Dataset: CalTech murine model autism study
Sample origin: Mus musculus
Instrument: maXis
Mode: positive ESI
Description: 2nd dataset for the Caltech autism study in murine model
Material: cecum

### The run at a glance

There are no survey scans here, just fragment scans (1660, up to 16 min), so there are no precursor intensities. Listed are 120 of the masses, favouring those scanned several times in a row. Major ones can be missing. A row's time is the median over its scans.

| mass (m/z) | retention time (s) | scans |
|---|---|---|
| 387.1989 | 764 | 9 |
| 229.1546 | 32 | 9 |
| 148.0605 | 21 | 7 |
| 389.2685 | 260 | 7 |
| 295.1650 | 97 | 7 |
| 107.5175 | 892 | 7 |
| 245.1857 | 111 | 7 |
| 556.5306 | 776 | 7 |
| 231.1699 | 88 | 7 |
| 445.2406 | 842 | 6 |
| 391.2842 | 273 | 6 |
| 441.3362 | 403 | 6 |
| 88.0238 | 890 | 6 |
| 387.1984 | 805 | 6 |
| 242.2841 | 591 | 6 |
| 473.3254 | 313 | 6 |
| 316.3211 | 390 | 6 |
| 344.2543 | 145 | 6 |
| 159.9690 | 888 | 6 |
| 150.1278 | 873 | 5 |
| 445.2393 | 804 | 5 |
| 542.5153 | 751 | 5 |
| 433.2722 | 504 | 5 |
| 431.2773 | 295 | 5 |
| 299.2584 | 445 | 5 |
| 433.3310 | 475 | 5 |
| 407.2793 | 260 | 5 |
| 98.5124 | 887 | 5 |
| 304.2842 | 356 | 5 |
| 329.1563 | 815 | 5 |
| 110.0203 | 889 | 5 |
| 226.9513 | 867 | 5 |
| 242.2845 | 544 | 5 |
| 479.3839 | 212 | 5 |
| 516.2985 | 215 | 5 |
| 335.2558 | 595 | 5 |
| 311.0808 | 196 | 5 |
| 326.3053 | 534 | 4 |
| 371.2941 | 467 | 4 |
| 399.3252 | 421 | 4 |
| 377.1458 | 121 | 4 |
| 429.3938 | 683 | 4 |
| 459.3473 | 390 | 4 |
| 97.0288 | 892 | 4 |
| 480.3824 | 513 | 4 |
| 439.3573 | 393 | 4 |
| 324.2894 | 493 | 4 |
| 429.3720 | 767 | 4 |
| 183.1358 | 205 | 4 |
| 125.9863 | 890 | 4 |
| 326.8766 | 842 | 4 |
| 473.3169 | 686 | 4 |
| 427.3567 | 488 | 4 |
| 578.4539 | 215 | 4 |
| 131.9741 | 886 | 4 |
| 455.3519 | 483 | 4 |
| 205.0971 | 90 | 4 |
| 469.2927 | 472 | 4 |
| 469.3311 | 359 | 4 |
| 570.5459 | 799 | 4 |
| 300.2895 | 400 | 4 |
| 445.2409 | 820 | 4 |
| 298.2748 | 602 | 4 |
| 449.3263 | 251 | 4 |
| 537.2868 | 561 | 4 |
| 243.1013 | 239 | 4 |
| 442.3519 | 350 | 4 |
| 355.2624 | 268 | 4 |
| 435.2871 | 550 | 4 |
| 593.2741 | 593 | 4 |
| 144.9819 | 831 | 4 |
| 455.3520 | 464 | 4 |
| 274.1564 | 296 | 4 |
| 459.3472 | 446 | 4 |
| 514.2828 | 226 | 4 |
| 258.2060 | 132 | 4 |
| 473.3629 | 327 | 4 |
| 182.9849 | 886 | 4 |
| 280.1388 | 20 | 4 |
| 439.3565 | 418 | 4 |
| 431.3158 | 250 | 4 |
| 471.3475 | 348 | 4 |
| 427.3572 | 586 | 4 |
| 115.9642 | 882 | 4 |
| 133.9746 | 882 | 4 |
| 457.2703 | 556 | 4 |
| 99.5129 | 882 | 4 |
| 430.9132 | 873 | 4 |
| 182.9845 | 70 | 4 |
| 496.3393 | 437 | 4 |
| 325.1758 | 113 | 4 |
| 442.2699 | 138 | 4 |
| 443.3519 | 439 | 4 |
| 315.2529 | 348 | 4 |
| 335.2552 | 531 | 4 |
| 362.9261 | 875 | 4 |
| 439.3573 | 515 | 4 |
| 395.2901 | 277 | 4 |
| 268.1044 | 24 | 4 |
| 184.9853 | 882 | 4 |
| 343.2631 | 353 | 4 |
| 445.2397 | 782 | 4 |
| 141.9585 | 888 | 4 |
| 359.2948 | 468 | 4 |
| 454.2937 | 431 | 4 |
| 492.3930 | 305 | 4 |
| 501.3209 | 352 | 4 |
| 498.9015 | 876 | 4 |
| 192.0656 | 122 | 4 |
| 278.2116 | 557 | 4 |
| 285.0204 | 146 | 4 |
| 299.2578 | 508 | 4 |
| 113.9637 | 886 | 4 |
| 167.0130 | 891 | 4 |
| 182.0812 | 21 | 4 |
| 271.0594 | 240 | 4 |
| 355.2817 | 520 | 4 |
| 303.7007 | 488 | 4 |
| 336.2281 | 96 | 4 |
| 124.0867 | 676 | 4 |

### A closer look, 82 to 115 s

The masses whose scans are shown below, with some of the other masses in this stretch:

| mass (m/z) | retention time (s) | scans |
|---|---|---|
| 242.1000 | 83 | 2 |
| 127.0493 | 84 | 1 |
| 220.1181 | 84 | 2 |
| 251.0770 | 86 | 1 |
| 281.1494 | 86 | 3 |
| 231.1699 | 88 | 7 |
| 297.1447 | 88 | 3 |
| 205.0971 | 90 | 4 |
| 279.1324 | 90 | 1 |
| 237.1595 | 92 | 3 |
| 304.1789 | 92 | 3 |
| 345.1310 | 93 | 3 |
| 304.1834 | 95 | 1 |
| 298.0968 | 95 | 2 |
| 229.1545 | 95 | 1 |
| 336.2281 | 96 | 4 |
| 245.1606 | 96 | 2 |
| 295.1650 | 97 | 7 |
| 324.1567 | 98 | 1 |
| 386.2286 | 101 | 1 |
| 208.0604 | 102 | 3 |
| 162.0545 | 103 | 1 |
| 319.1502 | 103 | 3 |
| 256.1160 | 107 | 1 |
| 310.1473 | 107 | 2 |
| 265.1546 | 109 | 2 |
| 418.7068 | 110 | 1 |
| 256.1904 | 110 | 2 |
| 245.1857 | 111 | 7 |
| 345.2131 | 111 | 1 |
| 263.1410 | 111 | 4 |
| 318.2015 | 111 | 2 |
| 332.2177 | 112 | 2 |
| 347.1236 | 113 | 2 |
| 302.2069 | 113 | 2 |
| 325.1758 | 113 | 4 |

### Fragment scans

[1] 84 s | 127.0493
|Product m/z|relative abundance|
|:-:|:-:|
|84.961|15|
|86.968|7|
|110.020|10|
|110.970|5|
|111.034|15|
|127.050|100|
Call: Ion formula probably C5H7N2O2+.

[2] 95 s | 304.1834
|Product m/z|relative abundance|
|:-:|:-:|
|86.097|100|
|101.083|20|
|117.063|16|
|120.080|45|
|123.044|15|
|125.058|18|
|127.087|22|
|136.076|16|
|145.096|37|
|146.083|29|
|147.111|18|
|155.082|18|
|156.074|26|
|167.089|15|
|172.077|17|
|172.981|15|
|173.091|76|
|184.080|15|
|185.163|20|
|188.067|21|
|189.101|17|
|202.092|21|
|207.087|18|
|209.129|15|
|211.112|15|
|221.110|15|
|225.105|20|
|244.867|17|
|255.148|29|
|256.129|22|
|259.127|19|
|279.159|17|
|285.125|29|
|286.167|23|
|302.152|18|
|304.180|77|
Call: Fragments with one fitting formula: 145.096 C6H13N2O2+, 127.087 C6H11N2O+, 120.080 C8H10N+, 86.097 C5H12N+. Often a marker: 120.080 (phenylalanine immonium), 86.097 (leucine or isoleucine immonium); isomers are possible.

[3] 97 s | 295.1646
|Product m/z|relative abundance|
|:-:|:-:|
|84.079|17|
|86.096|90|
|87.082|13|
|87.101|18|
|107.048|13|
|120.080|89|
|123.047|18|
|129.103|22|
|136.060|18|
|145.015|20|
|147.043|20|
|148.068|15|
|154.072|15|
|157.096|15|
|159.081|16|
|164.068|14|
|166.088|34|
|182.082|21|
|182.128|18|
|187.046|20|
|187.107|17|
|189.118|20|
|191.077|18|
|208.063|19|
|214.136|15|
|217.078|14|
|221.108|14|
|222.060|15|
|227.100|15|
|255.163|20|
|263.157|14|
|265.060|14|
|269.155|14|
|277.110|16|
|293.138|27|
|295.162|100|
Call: Ion formula C15H23N2O4+; adduct and structure open. This scan alone may not settle the call.

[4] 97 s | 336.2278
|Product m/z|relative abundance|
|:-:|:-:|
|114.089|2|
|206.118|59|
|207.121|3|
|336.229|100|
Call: Ion C18H30N3O3+, likely [M+H]+ of C18H29N3O3; structure open. This scan alone may not settle the call.

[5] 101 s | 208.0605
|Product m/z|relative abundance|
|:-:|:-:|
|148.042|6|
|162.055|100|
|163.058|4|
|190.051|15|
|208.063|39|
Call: Precursor loses CH2O2 to 162.055. Ion C10H10NO4+, likely [M+H]+ of C10H9NO4; structure open. This scan alone may not settle the call.

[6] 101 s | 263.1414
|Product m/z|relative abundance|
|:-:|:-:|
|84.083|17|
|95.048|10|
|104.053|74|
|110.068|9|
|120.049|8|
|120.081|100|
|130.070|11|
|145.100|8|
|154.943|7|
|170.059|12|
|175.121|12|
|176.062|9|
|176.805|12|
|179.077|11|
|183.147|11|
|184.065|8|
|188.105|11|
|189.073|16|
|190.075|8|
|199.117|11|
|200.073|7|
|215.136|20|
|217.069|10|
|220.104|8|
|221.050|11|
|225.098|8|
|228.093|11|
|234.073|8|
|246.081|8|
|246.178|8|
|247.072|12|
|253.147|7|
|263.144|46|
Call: Precursor loses CH4S to 215.136. Ion C11H23N2O3S+, likely [M+H]+ of C11H22N2O3S; structure open. Likely class: Carboxylic acids and derivatives. This scan alone may not settle the call.

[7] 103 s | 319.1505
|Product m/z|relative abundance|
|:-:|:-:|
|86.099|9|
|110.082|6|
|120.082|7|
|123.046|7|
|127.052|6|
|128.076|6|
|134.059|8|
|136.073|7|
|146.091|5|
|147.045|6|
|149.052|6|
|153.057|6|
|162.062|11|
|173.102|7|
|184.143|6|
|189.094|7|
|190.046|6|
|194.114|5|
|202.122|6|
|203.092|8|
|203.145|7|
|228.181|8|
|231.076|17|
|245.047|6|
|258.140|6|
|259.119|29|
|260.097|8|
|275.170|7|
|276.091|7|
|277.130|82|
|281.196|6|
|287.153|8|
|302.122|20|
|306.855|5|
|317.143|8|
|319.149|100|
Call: Precursor loses NH3 to 302.122. Ion formula probably C14H19N6O3+. This scan alone may not settle the call.

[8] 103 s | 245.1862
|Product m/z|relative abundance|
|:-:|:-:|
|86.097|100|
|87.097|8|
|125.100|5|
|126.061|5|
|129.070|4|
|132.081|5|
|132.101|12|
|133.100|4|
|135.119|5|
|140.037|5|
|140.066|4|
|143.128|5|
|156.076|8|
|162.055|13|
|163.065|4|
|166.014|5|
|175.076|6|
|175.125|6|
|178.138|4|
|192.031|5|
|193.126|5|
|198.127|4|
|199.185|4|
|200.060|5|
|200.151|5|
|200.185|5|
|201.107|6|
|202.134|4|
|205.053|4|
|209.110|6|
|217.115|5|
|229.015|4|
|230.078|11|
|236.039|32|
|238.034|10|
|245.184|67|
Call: Ion C12H25N2O3+, likely [M+H]+ of C12H24N2O3; structure open.
Structure candidates for C12H24N2O3 [M+H]+, most likely first: Leucylleucine, CC(C)CC(N)C(=O)NC(CC(C)C)C(=O)O, p=0.10; H-Leu-Ile-OH, CCC(C)C(NC(=O)C(N)CC(C)C)C(=O)O, p=0.07; other, p=0.83

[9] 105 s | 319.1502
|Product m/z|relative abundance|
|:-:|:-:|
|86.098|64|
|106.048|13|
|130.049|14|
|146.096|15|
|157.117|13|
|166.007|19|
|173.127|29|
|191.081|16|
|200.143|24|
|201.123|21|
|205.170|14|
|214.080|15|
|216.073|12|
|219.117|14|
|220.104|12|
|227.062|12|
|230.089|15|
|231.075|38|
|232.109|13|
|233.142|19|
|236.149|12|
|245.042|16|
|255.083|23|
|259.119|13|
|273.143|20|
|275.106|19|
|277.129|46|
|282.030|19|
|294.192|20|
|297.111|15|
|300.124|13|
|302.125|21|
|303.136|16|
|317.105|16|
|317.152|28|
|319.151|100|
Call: Precursor loses CH2O2 to 273.143. Ion formula probably C14H19N6O3+. This scan alone may not settle the call.

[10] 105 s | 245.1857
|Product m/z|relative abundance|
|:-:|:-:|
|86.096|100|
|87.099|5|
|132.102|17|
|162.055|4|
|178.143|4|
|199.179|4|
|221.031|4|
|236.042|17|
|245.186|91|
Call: Ion C12H25N2O3+, likely [M+H]+ of C12H24N2O3; structure open. Likely class: Carboxylic acids and derivatives. This scan alone may not settle the call.
Structure candidates for C12H24N2O3 [M+H]+, most likely first: Leucylleucine, CC(C)CC(N)C(=O)NC(CC(C)C)C(=O)O, p=0.17; H-Leu-Ile-OH, CCC(C)C(NC(=O)C(N)CC(C)C)C(=O)O, p=0.10; H-Ile-Leu-OH, CCC(C)C(N)C(=O)NC(CC(C)C)C(=O)O, p=0.06; 2-(2-aminohexanoylamino)-4-methylpentanoic acid, CCCCC(N)C(=O)NC(CC(C)C)C(=O)O, p=0.06; other, p=0.61

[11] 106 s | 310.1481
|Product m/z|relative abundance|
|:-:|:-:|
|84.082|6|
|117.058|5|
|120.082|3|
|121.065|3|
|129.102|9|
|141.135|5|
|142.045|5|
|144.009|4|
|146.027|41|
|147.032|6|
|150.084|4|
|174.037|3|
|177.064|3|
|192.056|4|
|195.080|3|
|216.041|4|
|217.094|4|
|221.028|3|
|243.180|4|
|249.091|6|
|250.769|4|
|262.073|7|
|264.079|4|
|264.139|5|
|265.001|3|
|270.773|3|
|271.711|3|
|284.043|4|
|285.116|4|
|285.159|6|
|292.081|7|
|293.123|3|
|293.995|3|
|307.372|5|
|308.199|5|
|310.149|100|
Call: Ion formula probably C16H24NO3S+. This scan alone may not settle the call.

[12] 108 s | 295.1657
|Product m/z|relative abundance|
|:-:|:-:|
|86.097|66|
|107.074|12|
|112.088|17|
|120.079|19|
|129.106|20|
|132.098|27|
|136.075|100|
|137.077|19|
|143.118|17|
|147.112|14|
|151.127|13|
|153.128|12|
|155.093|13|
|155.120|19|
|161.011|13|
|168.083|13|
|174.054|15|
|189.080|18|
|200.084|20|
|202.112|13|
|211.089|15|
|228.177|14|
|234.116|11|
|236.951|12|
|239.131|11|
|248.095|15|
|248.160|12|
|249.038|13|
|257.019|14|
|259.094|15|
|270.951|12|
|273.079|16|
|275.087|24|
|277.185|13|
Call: Fragments with one fitting formula: 153.128 C10H17O+, 147.112 C6H15N2O2+, 86.097 C5H12N+. Often a marker: 86.097 (leucine or isoleucine immonium); isomers are possible.

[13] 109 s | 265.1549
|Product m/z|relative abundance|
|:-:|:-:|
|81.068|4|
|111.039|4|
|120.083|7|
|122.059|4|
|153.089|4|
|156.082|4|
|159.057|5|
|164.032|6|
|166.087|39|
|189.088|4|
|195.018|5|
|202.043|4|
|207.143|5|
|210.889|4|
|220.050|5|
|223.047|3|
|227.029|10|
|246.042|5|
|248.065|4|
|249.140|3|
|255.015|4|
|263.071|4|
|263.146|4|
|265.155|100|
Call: Ion formula probably C14H21N2O3+. This scan alone may not settle the call.

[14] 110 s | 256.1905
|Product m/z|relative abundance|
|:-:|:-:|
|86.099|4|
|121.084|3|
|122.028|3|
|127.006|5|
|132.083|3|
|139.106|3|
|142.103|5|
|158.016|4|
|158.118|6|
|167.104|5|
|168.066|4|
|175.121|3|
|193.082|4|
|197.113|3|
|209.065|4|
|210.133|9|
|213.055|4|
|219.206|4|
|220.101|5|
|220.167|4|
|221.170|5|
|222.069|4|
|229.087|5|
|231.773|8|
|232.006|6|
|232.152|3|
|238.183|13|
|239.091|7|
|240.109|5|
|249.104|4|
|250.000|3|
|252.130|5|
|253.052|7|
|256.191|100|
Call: Ion formula probably C14H26NO3+.

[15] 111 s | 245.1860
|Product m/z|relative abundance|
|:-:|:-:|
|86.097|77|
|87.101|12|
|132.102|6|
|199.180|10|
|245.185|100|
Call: Precursor loses CH2O2 to 199.180. Ion C12H25N2O3+, likely [M+H]+ of C12H24N2O3; structure open. Likely class: Carboxylic acids and derivatives.

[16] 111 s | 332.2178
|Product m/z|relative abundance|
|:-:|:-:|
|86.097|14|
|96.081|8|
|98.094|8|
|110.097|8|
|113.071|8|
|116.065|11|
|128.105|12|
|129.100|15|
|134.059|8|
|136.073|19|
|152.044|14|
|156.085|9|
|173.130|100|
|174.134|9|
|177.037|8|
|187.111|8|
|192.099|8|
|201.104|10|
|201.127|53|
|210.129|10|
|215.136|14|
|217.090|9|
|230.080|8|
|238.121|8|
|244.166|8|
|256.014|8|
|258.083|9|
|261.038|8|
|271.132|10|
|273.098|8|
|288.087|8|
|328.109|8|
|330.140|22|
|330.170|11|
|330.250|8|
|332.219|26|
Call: Ion formula probably C15H30N3O5+. This scan alone may not settle the call.

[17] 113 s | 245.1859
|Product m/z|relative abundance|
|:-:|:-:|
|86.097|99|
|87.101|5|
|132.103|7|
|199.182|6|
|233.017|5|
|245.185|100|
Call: Ion C12H25N2O3+, likely [M+H]+ of C12H24N2O3; structure open. Likely class: Carboxylic acids and derivatives. This scan alone may not settle the call.
Structure candidates for C12H24N2O3 [M+H]+, most likely first: Leucylleucine, CC(C)CC(N)C(=O)NC(CC(C)C)C(=O)O, p=0.20; H-Leu-Ile-OH, CCC(C)C(NC(=O)C(N)CC(C)C)C(=O)O, p=0.10; H-Ile-Leu-OH, CCC(C)C(N)C(=O)NC(CC(C)C)C(=O)O, p=0.05; other, p=0.65

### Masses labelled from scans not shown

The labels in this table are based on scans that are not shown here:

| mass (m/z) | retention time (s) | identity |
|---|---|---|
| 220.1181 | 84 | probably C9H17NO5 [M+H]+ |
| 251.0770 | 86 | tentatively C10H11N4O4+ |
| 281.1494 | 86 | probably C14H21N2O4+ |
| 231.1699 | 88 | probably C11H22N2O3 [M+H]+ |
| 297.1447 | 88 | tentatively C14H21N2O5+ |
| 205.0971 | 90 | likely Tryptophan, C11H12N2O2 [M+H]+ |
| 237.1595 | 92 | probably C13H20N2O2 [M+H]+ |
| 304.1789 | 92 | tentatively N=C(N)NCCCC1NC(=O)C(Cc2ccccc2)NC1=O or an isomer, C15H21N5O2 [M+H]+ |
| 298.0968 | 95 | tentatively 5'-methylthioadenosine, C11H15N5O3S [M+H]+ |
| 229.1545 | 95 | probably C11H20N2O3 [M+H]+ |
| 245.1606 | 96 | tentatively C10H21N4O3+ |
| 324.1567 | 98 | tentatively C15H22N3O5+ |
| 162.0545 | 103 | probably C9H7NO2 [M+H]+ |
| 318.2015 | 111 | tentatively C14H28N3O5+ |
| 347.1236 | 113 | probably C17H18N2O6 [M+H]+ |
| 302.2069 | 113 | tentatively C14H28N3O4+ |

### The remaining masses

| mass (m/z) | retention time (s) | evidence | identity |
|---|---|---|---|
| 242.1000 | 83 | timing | probably [M+Na]+ of the molecule that gives 220.1181 (C9H17NO5) |
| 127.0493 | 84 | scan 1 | tentatively C5H7N2O2+ |
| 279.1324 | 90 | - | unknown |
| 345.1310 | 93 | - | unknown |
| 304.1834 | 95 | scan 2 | unknown |
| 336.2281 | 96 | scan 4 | probably C18H29N3O3 [M+H]+ |
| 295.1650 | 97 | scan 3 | probably C15H23N2O4+ |
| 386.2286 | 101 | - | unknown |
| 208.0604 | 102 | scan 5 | probably C10H9NO4 [M+H]+ |
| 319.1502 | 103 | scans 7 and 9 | tentatively C14H19N6O3+ |
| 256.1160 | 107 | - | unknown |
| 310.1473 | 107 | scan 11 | tentatively C16H24NO3S+ |
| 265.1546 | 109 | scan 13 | tentatively C14H21N2O3+ |
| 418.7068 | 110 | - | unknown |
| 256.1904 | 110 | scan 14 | tentatively C14H26NO3+ |
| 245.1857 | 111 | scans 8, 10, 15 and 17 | probably C12H24N2O3 [M+H]+ |
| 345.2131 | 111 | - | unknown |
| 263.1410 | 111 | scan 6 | probably C11H22N2O3S [M+H]+ |
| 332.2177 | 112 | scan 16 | tentatively C15H30N3O5+ |
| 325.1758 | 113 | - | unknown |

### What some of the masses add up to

- At 84 s, 2 masses probably come from one molecule, C9H17NO5: 220.1181 [M+H]+ and 242.1000 [M+Na]+.